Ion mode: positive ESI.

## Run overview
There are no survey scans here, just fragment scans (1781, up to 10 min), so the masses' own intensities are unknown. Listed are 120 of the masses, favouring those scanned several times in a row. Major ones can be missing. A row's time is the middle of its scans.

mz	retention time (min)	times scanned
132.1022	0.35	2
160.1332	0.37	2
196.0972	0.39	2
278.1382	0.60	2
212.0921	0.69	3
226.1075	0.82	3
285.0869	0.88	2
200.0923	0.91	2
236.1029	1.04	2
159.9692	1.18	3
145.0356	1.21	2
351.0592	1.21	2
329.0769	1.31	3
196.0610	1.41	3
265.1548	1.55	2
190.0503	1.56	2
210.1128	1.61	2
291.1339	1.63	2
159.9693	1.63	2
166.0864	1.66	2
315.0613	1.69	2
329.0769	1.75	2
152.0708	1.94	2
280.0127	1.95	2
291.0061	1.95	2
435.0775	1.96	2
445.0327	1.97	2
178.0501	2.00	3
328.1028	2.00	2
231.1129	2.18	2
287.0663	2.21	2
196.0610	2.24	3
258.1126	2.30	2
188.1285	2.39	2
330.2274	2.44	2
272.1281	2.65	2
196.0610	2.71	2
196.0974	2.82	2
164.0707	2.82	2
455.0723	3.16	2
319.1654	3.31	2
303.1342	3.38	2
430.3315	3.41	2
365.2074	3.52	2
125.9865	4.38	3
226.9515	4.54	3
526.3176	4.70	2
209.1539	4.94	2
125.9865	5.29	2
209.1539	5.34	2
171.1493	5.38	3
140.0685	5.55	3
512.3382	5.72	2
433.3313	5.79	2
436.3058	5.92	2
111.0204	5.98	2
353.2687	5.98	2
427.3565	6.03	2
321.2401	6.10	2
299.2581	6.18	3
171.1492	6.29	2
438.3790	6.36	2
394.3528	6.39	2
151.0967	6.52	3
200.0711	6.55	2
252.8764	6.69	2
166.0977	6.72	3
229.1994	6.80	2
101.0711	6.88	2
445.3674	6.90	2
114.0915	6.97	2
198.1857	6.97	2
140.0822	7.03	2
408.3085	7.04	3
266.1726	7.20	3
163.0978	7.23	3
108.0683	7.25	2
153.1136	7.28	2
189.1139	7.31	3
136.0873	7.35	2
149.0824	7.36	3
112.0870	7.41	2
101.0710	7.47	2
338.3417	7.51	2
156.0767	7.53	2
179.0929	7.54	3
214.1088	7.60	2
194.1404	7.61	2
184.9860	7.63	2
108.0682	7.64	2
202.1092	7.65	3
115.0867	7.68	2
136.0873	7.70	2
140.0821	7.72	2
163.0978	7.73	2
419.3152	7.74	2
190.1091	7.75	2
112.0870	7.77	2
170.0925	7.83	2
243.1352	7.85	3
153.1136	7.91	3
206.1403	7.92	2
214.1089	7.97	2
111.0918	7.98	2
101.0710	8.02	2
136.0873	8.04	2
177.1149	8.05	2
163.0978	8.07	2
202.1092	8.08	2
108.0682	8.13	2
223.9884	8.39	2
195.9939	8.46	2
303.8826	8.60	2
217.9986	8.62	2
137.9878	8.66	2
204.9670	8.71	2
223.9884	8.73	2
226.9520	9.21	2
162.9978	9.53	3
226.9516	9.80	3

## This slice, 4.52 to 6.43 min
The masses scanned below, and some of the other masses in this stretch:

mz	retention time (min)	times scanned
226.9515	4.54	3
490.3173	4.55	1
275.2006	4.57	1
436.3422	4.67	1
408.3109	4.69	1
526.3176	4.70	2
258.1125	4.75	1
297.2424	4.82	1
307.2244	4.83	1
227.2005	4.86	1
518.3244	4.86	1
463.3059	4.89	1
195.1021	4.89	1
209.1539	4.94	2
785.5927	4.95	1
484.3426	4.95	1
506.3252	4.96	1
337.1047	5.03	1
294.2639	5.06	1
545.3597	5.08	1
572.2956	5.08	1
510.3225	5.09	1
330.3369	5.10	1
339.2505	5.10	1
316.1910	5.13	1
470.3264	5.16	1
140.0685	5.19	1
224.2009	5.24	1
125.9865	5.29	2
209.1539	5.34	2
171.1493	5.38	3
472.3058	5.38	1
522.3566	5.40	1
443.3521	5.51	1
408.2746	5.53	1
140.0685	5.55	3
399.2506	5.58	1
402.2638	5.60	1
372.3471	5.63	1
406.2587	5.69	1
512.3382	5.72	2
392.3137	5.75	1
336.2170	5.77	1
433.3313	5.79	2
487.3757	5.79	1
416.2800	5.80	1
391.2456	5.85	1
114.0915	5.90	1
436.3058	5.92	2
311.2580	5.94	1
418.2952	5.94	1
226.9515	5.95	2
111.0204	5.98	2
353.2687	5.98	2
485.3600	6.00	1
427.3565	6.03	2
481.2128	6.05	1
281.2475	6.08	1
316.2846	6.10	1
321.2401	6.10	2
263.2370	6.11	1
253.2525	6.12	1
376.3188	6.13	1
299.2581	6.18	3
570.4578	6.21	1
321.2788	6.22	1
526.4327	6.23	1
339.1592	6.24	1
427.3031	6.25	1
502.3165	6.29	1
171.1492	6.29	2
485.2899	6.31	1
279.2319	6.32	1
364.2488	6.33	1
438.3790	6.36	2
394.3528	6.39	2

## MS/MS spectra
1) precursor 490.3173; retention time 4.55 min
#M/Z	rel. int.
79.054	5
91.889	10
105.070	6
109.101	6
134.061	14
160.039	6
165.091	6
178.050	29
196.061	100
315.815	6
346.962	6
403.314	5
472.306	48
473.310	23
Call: Level 4: C28H44NO6+.
Assigned peaks:
79.054 C6H7+
105.070 C8H9+
109.101 C8H13+
134.061 C8H8NO+
160.039 C9H6NO2+
165.091 C10H13O2+
178.050 C9H8NO3+
196.061 C9H10NO4+
472.306 C28H42NO5+ (loss of H2O)

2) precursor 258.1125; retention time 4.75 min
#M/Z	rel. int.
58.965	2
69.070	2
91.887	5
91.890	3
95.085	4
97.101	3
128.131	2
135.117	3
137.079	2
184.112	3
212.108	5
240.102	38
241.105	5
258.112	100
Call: C15H16NO3+; most likely C15H15NO3 as [M+H]+. No structure assigned.
Assigned peaks:
69.070 C5H9+
95.085 C7H11+
184.112 C13H14N+ (loss of C2H2O3)
212.108 C14H14NO+ (loss of CH2O2)
240.102 C15H14NO2+ (loss of H2O)
258.112 precursor

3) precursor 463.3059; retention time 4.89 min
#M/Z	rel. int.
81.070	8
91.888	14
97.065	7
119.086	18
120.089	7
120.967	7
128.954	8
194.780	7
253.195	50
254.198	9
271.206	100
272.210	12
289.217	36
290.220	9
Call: C27H43O6+; most likely C27H42O6 as [M+H]+. No structure assigned.
Assigned peaks:
81.070 C6H9+
97.065 C6H9O+
119.086 C9H11+
253.195 C19H25+
271.206 C19H27O+
289.217 C19H29O2+

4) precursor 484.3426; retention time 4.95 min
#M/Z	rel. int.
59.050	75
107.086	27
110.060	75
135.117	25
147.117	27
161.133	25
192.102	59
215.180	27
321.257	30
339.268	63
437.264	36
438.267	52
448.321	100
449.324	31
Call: C30H46NO4+; most likely C30H45NO4 as [M+H]+. No structure assigned. Class: Steroids and steroid derivatives.
Assigned peaks:
59.050 C3H7O+
107.086 C8H11+
110.060 C6H8NO+
135.117 C10H15+
147.117 C11H15+
161.133 C12H17+
192.102 C11H14NO2+
215.180 C16H23+
321.257 C24H33+
339.268 C24H35O+
448.321 C30H42NO2+ (loss of 2 H2O)
Possible structures for C30H45NO4 [M+H]+ (probability):
13% CC(CCC(=O)Nc1ccccc1O)C1CCC2C3CCC4CC(O)CCC4(C)C3CC(O)C12C (in silico)
87% something else

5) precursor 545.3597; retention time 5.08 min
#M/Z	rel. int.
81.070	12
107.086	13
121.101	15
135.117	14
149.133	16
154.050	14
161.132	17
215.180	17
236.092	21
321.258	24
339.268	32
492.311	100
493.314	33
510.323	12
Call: [M+NH4]+ of C31H45NO6; a weak lead is CC(CCC(=O)Nc1ccc(O)c(C(=O)O)c1)C1CCC2C3C(O)CC4CC(O)CCC4(C)C3CCC12C or something close to it. Class: Steroids and steroid derivatives.
Assigned peaks:
81.070 C6H9+
107.086 C8H11+
121.101 C9H13+
135.117 C10H15+
149.133 C11H17+
154.050 C7H8NO3+
161.132 C12H17+
215.180 C16H23+
236.092 C12H14NO4+
321.258 C24H33+
339.268 C24H35O+
492.311 C31H42NO4+ (loss of 2 H2O + NH3)
510.323 C31H44NO5+ (loss of H2O + NH3)
Possible structures for C31H45NO6 [M+NH4]+ (probability):
39% CC(CCC(=O)Nc1ccc(O)c(C(=O)O)c1)C1CCC2C3C(O)CC4CC(O)CCC4(C)C3CCC12C
61% something else

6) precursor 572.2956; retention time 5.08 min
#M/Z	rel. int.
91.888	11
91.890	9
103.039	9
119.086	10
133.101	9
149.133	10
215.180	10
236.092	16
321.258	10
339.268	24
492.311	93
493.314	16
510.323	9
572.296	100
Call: Appears at about the same time as scan 5, and the two masses fit one molecule, C31H45NO6, as [M+NH4]+ there and [M+2Na-H]+ here. Going by this scan only: Ranked ion formulas (unconfirmed): C26H48NNaO9P+, score 0.50. The first would be C26H48NO9P as [M+Na]+. Assuming C26H48NNaO9P+: fragments: 492.311 C24H47NO7P+, 339.268 C24H35O+, 321.258 C24H33+, 236.092 C12H14NO4+, 215.180 C16H23+, 149.133 C11H17+, 133.101 C10H13+, 119.086 C9H11+, 103.039 C4H7O3+. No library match.

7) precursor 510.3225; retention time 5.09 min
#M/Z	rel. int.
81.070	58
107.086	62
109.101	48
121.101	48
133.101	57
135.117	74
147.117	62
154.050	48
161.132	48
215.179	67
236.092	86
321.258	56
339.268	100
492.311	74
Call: Comes out with scan 5, and the two masses fit one molecule, C31H45NO6, as [M+NH4]+ there and [M+H-H2O]+ here. That would make the ion C31H44NO5+.
Assigned peaks:
81.070 C6H9+
107.086 C8H11+
109.101 C8H13+
121.101 C9H13+
133.101 C10H13+
135.117 C10H15+
147.117 C11H15+
154.050 C7H8NO3+
161.132 C12H17+
215.179 C16H23+
236.092 C12H14NO4+
321.258 C24H33+
339.268 C24H35O+
492.311 C31H42NO4+ (loss of H2O)

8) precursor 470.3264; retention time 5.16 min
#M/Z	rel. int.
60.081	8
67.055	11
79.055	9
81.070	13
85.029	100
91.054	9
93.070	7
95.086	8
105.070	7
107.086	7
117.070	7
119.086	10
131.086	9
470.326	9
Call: The ion is C29H44NO4+. Class: Fatty Acyls.
Assigned peaks:
60.081 C3H10N+
67.055 C5H7+
79.055 C6H7+
81.070 C6H9+
85.029 C4H5O2+
91.054 C7H7+
93.070 C7H9+
95.086 C7H11+
105.070 C8H9+
107.086 C8H11+
117.070 C9H9+
119.086 C9H11+
131.086 C10H11+
470.326 precursor

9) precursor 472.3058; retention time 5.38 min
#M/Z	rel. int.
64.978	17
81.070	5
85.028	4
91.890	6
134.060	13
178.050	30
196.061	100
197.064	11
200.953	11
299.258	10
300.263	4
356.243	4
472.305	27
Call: Ranked ion formulas (unconfirmed): C28H42NO5+, score 0.57. Assuming C28H42NO5+: fragments: 356.243 C19H34NO5+, 299.258 C18H35O3+, 196.061 C9H10NO4+, 178.050 C9H8NO3+, 134.060 C8H8NO+, 85.028 C4H5O2+, 81.070 C6H9+. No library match.

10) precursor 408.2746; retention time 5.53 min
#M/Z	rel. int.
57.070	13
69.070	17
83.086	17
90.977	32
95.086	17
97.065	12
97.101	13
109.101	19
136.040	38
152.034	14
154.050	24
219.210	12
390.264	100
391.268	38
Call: C23H38NO5+; most likely C23H37NO5 as [M+H]+. No structure assigned. Class: Benzene and substituted derivatives.
Assigned peaks:
57.070 C4H9+
69.070 C5H9+
83.086 C6H11+
95.086 C7H11+
97.065 C6H9O+
97.101 C7H13+
109.101 C8H13+
136.040 C7H6NO2+
152.034 C7H6NO3+
154.050 C7H8NO3+
219.210 C16H27+
390.264 C23H36NO4+ (loss of H2O)

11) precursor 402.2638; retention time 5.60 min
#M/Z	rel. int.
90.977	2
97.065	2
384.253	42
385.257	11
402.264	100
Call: The ion is C24H36NO4+.
Assigned peaks:
97.065 C6H9O+
384.253 C24H34NO3+ (loss of H2O)
402.264 precursor
Possible structures for C24H35NO4 [M+H]+ (probability):
7% Aspochalasin D, CC1=CC2C=C(C)C(C)C3C(CC(C)C)N=C(O)C23C(=O)C=CC(O)C(O)CC1
3% CC(=CC1C=C(C)C(C)C2C(CC(C)C)NC(=O)C12C(=O)CCC=O)CCC=O
90% something else

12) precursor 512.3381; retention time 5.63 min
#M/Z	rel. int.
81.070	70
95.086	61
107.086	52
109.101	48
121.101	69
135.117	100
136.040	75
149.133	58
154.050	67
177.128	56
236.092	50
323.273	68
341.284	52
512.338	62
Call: The ion is C31H46NO5+. Class: Steroids and steroid derivatives.
Assigned peaks:
81.070 C6H9+
95.086 C7H11+
107.086 C8H11+
109.101 C8H13+
121.101 C9H13+
135.117 C10H15+
136.040 C7H6NO2+
149.133 C11H17+
154.050 C7H8NO3+
177.128 C12H17O+
236.092 C12H14NO4+
323.273 C24H35+
341.284 C24H37O+
512.338 precursor

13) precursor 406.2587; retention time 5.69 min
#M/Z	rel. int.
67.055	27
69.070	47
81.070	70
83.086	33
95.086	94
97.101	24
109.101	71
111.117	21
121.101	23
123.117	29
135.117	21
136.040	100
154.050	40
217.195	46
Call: The ion is C23H36NO5+. Class: Benzene and substituted derivatives.
Assigned peaks:
67.055 C5H7+
69.070 C5H9+
81.070 C6H9+
83.086 C6H11+
95.086 C7H11+
97.101 C7H13+
109.101 C8H13+
111.117 C8H15+
121.101 C9H13+
123.117 C9H15+
135.117 C10H15+
136.040 C7H6NO2+
154.050 C7H8NO3+
217.195 C16H25+

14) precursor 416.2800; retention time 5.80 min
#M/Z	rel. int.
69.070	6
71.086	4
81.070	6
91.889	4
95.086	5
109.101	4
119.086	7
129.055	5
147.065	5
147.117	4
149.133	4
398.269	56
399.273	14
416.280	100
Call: C25H38NO4+; most likely C25H37NO4 as [M+H]+. No structure assigned.
Assigned peaks:
69.070 C5H9+
71.086 C5H11+
81.070 C6H9+
95.086 C7H11+
109.101 C8H13+
119.086 C9H11+
129.055 C6H9O3+
147.065 C6H11O4+
147.117 C11H15+
149.133 C11H17+
398.269 C25H36NO3+ (loss of H2O)
416.280 precursor

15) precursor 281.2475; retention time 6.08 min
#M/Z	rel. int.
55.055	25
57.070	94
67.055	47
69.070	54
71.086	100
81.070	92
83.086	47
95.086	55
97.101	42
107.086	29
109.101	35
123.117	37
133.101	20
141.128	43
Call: The ion is C18H33O2+.
Assigned peaks:
55.055 C4H7+
57.070 C4H9+
67.055 C5H7+
69.070 C5H9+
71.086 C5H11+
81.070 C6H9+
83.086 C6H11+
95.086 C7H11+
97.101 C7H13+
107.086 C8H11+
109.101 C8H13+
123.117 C9H15+
133.101 C10H13+
141.128 C9H17O+

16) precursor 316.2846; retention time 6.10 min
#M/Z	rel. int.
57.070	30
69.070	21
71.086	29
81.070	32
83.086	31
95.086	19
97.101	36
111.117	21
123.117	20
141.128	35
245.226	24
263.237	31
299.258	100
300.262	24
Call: C18H38NO3+; most likely C18H34O3 as [M+NH4]+. No structure assigned. Class: Fatty Acyls.
Assigned peaks:
57.070 C4H9+
69.070 C5H9+
71.086 C5H11+
81.070 C6H9+
83.086 C6H11+
95.086 C7H11+
97.101 C7H13+
111.117 C8H15+
123.117 C9H15+
141.128 C9H17O+
245.226 C18H29+
263.237 C18H31O+ (loss of 2 H2O + NH3)
299.258 C18H35O3+ (loss of NH3)
Possible structures for C18H34O3 [M+NH4]+ (probability):
29% FA 18:1+1O, CCCCCCCCC1OC1CCCCCCCC(=O)O
25% 10-Oxooctadecanoic acid, CCCCCCCCC(=O)CCCCCCCCC(=O)O
4% 9-Oxooctadecanoic acid, CCCCCCCCCC(=O)CCCCCCCC(=O)O
42% something else

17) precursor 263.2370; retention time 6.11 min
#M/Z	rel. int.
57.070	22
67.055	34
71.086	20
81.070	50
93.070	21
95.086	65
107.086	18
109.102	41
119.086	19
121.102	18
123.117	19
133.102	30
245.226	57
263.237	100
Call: Elutes with scan 16, and the two masses fit one molecule, C18H34O3, as [M+NH4]+ there and [M+H-2H2O]+ here. So this ion is probably C18H31O+.
Assigned peaks:
57.070 C4H9+
67.055 C5H7+
71.086 C5H11+
81.070 C6H9+
93.070 C7H9+
95.086 C7H11+
107.086 C8H11+
109.102 C8H13+
119.086 C9H11+
121.102 C9H13+
123.117 C9H15+
133.102 C10H13+
245.226 C18H29+ (loss of H2O)
263.237 precursor

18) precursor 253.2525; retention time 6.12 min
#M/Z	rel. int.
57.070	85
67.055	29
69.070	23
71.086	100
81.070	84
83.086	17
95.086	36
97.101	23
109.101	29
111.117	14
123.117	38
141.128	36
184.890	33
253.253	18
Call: The ion is C17H33O+. Class: Fatty Acyls.
Assigned peaks:
57.070 C4H9+
67.055 C5H7+
69.070 C5H9+
71.086 C5H11+
81.070 C6H9+
83.086 C6H11+
95.086 C7H11+
97.101 C7H13+
109.101 C8H13+
111.117 C8H15+
123.117 C9H15+
141.128 C9H17O+
253.253 precursor

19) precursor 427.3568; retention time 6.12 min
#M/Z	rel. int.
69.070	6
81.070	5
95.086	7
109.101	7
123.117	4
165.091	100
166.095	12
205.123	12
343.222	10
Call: Ion formula probably C29H47O2+. Class: Prenol lipids.
Assigned peaks:
69.070 C5H9+
81.070 C6H9+
95.086 C7H11+
109.101 C8H13+
123.117 C9H15+
165.091 C10H13O2+
205.123 C13H17O2+

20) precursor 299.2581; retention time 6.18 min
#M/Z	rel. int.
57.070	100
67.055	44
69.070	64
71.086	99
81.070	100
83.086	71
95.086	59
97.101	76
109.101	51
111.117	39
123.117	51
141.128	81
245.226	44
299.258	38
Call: Elutes with scan 16, and the two masses fit one molecule, C18H34O3, as [M+NH4]+ there and [M+H]+ here. That would make the ion C18H35O3+.
Assigned peaks:
57.070 C4H9+
67.055 C5H7+
69.070 C5H9+
71.086 C5H11+
81.070 C6H9+
83.086 C6H11+
95.086 C7H11+
97.101 C7H13+
109.101 C8H13+
111.117 C8H15+
123.117 C9H15+
141.128 C9H17O+
245.226 C18H29+ (loss of 3 H2O)
299.258 precursor

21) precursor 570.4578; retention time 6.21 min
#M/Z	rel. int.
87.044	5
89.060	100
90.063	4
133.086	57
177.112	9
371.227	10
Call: C29H64NO9+; most likely C29H60O9 as [M+NH4]+. No structure assigned. Class: Organooxygen compounds.
Assigned peaks:
87.044 C4H7O2+
89.060 C4H9O2+
133.086 C6H13O3+
177.112 C8H17O4+
371.227 C16H35O9+
Possible structures for C29H60O9 [M+NH4]+ (probability):
26% CCCCCCCCCCCC(C)OCCOCCOCCOCCOCCOCCOCCOCCO
14% CCCCCCCCCCCCCOCCOCCOCCOCCOCCOCCOCCOCCO
4% CCCCCCCCCCC(CC)OCCOCCOCCOCCOCCOCCOCCOCCO (in silico)
3% CCCCCCC(CCCCCC)OCCOCCOCCOCCOCCOCCOCCOCCO (in silico)
53% something else

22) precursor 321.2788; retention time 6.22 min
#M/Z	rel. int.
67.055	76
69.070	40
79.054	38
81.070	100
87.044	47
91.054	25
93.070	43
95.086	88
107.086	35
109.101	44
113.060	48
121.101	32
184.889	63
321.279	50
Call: The ion is C21H37O2+.
Assigned peaks:
67.055 C5H7+
69.070 C5H9+
79.054 C6H7+
81.070 C6H9+
87.044 C4H7O2+
91.054 C7H7+
93.070 C7H9+
95.086 C7H11+
107.086 C8H11+
109.101 C8H13+
113.060 C6H9O2+
121.101 C9H13+
321.279 precursor

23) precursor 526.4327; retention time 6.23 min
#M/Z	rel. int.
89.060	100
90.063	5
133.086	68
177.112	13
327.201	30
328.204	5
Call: C27H60NO8+; most likely C27H56O8 as [M+NH4]+. No structure assigned. Class: Organooxygen compounds.
Assigned peaks:
327.201 C14H31O8+
Possible structures for C27H56O8 [M+NH4]+ (probability):
19% CCCCCCCCCCCCCOCCOCCOCCOCCOCCOCCOCCO
10% CCCCCCCCCCCC(C)OCCOCCOCCOCCOCCOCCOCCO (in silico)
71% something else

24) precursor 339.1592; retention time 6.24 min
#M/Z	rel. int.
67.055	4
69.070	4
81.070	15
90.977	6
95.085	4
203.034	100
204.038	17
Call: Tentatively Bergamottin, CC(C)=CCCC(C)=CCOc1c2ccoc2cc2oc(=O)ccc12 (C21H22O4, [M+H]+).
Assigned peaks:
67.055 C5H7+
69.070 C5H9+
81.070 C6H9+
95.085 C7H11+
203.034 C11H7O4+
Possible structures for C21H22O4 [M+H]+ (probability):
69% Bergamottin, CC(C)=CCCC(C)=CCOc1c2ccoc2cc2oc(=O)ccc12
31% something else

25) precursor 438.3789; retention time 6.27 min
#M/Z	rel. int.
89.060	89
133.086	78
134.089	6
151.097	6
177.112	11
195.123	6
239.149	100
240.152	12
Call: C23H52NO6+; most likely C23H48O6 as [M+NH4]+. No structure assigned. Class: Organooxygen compounds.
Assigned peaks:
151.097 C6H15O4+
195.123 C8H19O5+
239.149 C10H23O6+
Possible structures for C23H48O6 [M+NH4]+ (probability):
13% 2-[2-[2-[2-(2-tridecoxyethoxy)ethoxy]ethoxy]ethoxy]ethanol, CCCCCCCCCCCCCOCCOCCOCCOCCOCCO
8% CCCCCCCCCCCC(C)OCCOCCOCCOCCOCCO (in silico)
3% CCCCCCCC(CCCCC)OCCOCCOCCOCCOCCO
76% something else

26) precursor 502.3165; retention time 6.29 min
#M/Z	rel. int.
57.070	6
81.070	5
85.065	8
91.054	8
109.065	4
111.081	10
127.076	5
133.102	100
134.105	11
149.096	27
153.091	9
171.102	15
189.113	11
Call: Level 3: C29H40O6 | [M+NH4]+ | CCCc1ccc(C2OC(C(O)CO)C3OC(c4ccc(CCC)cc4)OC(CCC)C3O2)cc1 or isomer.
Assigned peaks:
85.065 C5H9O+
91.054 C7H7+
109.065 C7H9O+
133.102 C10H13+
149.096 C10H13O+
153.091 C9H13O2+
171.102 C9H15O3+
189.113 C9H17O4+

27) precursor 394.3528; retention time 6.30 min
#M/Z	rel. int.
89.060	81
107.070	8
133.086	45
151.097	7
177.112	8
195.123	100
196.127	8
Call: C21H48NO5+; most likely C21H44O5 as [M+NH4]+. No structure assigned. Class: Organooxygen compounds.
Assigned peaks:
107.070 C4H11O3+
151.097 C6H15O4+
195.123 C8H19O5+
Possible structures for C21H44O5 [M+NH4]+ (probability):
13% 2-[2-[2-(2-tridecoxyethoxy)ethoxy]ethoxy]ethanol, CCCCCCCCCCCCCOCCOCCOCCOCCO
6% 2-[2-[2-(2-tridecan-7-yloxyethoxy)ethoxy]ethoxy]ethanol, CCCCCCC(CCCCCC)OCCOCCOCCOCCO
4% CCCCCCCCCCCC(C)OCCOCCOCCOCCO (in silico)
77% something else

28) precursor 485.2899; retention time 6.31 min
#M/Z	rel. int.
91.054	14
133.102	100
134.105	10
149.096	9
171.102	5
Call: Elutes with scan 26, and the two masses fit one molecule, C29H40O6, as [M+NH4]+ there and [M+H]+ here. [M+H]+ of C29H40O6; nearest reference CCCc1ccc(C2OC(C(O)CO)C3OC(c4ccc(CCC)cc4)OC(CCC)C3O2)cc1, or a close isomer.
Assigned peaks:
91.054 C7H7+
133.102 C10H13+
149.096 C10H13O+

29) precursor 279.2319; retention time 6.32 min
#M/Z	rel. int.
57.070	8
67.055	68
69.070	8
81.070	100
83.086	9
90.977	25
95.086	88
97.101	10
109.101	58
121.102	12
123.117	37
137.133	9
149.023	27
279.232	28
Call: The ion is C18H31O2+.
Assigned peaks:
57.070 C4H9+
67.055 C5H7+
69.070 C5H9+
81.070 C6H9+
83.086 C6H11+
95.086 C7H11+
97.101 C7H13+
109.101 C8H13+
121.102 C9H13+
123.117 C9H15+
137.133 C10H17+
279.232 precursor

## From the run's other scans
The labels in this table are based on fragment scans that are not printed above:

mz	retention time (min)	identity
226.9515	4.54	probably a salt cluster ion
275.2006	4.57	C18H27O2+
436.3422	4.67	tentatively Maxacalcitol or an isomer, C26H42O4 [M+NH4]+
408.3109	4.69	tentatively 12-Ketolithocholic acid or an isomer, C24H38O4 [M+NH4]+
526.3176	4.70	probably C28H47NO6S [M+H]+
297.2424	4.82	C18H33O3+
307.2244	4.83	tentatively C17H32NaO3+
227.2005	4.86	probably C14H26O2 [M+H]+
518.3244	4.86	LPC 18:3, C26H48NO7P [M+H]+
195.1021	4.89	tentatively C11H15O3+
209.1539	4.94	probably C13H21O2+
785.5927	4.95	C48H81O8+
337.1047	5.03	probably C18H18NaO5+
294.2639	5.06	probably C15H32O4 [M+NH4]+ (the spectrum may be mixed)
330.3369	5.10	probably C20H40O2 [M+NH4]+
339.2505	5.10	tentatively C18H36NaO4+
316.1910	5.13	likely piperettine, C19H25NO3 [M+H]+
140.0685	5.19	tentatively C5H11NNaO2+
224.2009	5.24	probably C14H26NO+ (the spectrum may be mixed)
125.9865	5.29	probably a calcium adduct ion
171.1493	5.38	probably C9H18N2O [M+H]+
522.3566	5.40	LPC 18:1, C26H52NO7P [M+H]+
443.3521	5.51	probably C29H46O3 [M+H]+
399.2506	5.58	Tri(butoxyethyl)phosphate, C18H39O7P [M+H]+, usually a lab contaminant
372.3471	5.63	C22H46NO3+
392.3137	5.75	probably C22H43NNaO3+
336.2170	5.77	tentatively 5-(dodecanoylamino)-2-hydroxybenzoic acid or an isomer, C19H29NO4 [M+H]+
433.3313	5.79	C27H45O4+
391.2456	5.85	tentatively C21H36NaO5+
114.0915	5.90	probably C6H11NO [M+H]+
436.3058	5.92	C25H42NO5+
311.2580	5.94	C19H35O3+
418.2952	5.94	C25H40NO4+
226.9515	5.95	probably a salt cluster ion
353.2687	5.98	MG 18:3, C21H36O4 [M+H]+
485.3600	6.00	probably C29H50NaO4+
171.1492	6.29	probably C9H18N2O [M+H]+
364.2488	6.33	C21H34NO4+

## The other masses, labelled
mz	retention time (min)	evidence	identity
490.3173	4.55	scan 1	C28H44NO6+
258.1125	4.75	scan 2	probably C15H15NO3 [M+H]+
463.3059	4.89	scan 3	probably C27H42O6 [M+H]+
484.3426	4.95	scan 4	probably C30H45NO4 [M+H]+
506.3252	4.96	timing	probably [M+Na]+ of the molecule that gives 484.3426 (C30H45NO4)
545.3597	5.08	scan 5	tentatively CC(CCC(=O)Nc1ccc(O)c(C(=O)O)c1)C1CCC2C3C(O)CC4CC(O)CCC4(C)C3CCC12C or an isomer, C31H45NO6 [M+NH4]+
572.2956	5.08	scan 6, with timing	probably [M+2Na-H]+ of the molecule that gives 545.3597 (C31H45NO6)
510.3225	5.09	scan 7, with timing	probably [M+H-H2O]+ of the molecule that gives 545.3597 (C31H45NO6)
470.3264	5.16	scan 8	C29H44NO4+
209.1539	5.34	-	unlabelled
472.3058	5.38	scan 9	unlabelled
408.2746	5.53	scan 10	probably C23H37NO5 [M+H]+
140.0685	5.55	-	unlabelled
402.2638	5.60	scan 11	C24H36NO4+
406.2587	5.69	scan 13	C23H36NO5+
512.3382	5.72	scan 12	C31H46NO5+
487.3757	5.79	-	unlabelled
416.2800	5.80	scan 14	probably C25H37NO4 [M+H]+
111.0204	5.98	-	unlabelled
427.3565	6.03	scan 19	tentatively C29H47O2+
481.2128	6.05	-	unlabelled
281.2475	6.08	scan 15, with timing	probably [M+H-H2O]+ of the molecule that gives 316.2846 (C18H34O3)
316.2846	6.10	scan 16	probably C18H34O3 [M+NH4]+
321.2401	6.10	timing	probably [M+Na]+ of the molecule that gives 316.2846 (C18H34O3)
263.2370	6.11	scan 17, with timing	probably [M+H-2H2O]+ of the molecule that gives 316.2846 (C18H34O3)
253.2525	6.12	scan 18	C17H33O+
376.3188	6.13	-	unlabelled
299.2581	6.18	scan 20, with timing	probably [M+H]+ of the molecule that gives 316.2846 (C18H34O3)
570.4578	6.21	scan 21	probably C29H60O9 [M+NH4]+, in a PEG-type series, so probably a contaminant
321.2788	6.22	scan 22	C21H37O2+
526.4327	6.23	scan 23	probably C27H56O8 [M+NH4]+, in a PEG-type series, so probably a contaminant
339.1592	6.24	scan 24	tentatively Bergamottin, C21H22O4 [M+H]+
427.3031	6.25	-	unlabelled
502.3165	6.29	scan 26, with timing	probably [M+NH4]+ of the molecule that gives 485.2899 (C29H40O6)
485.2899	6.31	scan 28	tentatively CCCc1ccc(C2OC(C(O)CO)C3OC(c4ccc(CCC)cc4)OC(CCC)C3O2)cc1 or an isomer, C29H40O6 [M+H]+
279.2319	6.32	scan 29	C18H31O2+
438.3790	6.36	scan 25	probably C23H48O6 [M+NH4]+, in a PEG-type series, so probably a contaminant
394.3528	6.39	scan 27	probably C21H44O5 [M+NH4]+, in a PEG-type series, so probably a contaminant

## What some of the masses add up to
- At 4.95 min, 2 masses probably come from one molecule, C30H45NO4: 484.3426 [M+H]+ and 506.3252 [M+Na]+.
- At 5.08 min, 3 masses probably come from one molecule, tentatively CC(CCC(=O)Nc1ccc(O)c(C(=O)O)c1)C1CCC2C3C(O)CC4CC(O)CCC4(C)C3CCC12C or an isomer (C31H45NO6): 545.3597 [M+NH4]+, 510.3225 [M+H-H2O]+ and 572.2956 [M+2Na-H]+.
- At 6.10 min, 5 masses probably come from one molecule, C18H34O3: 316.2846 [M+NH4]+, 299.2581 [M+H]+, 321.2401 [M+Na]+, 281.2475 [M+H-H2O]+ and 263.2370 [M+H-2H2O]+.
- At 6.31 min, 2 masses probably come from one molecule, tentatively CCCc1ccc(C2OC(C(O)CO)C3OC(c4ccc(CCC)cc4)OC(CCC)C3O2)cc1 or an isomer (C29H40O6): 485.2899 [M+H]+ and 502.3165 [M+NH4]+.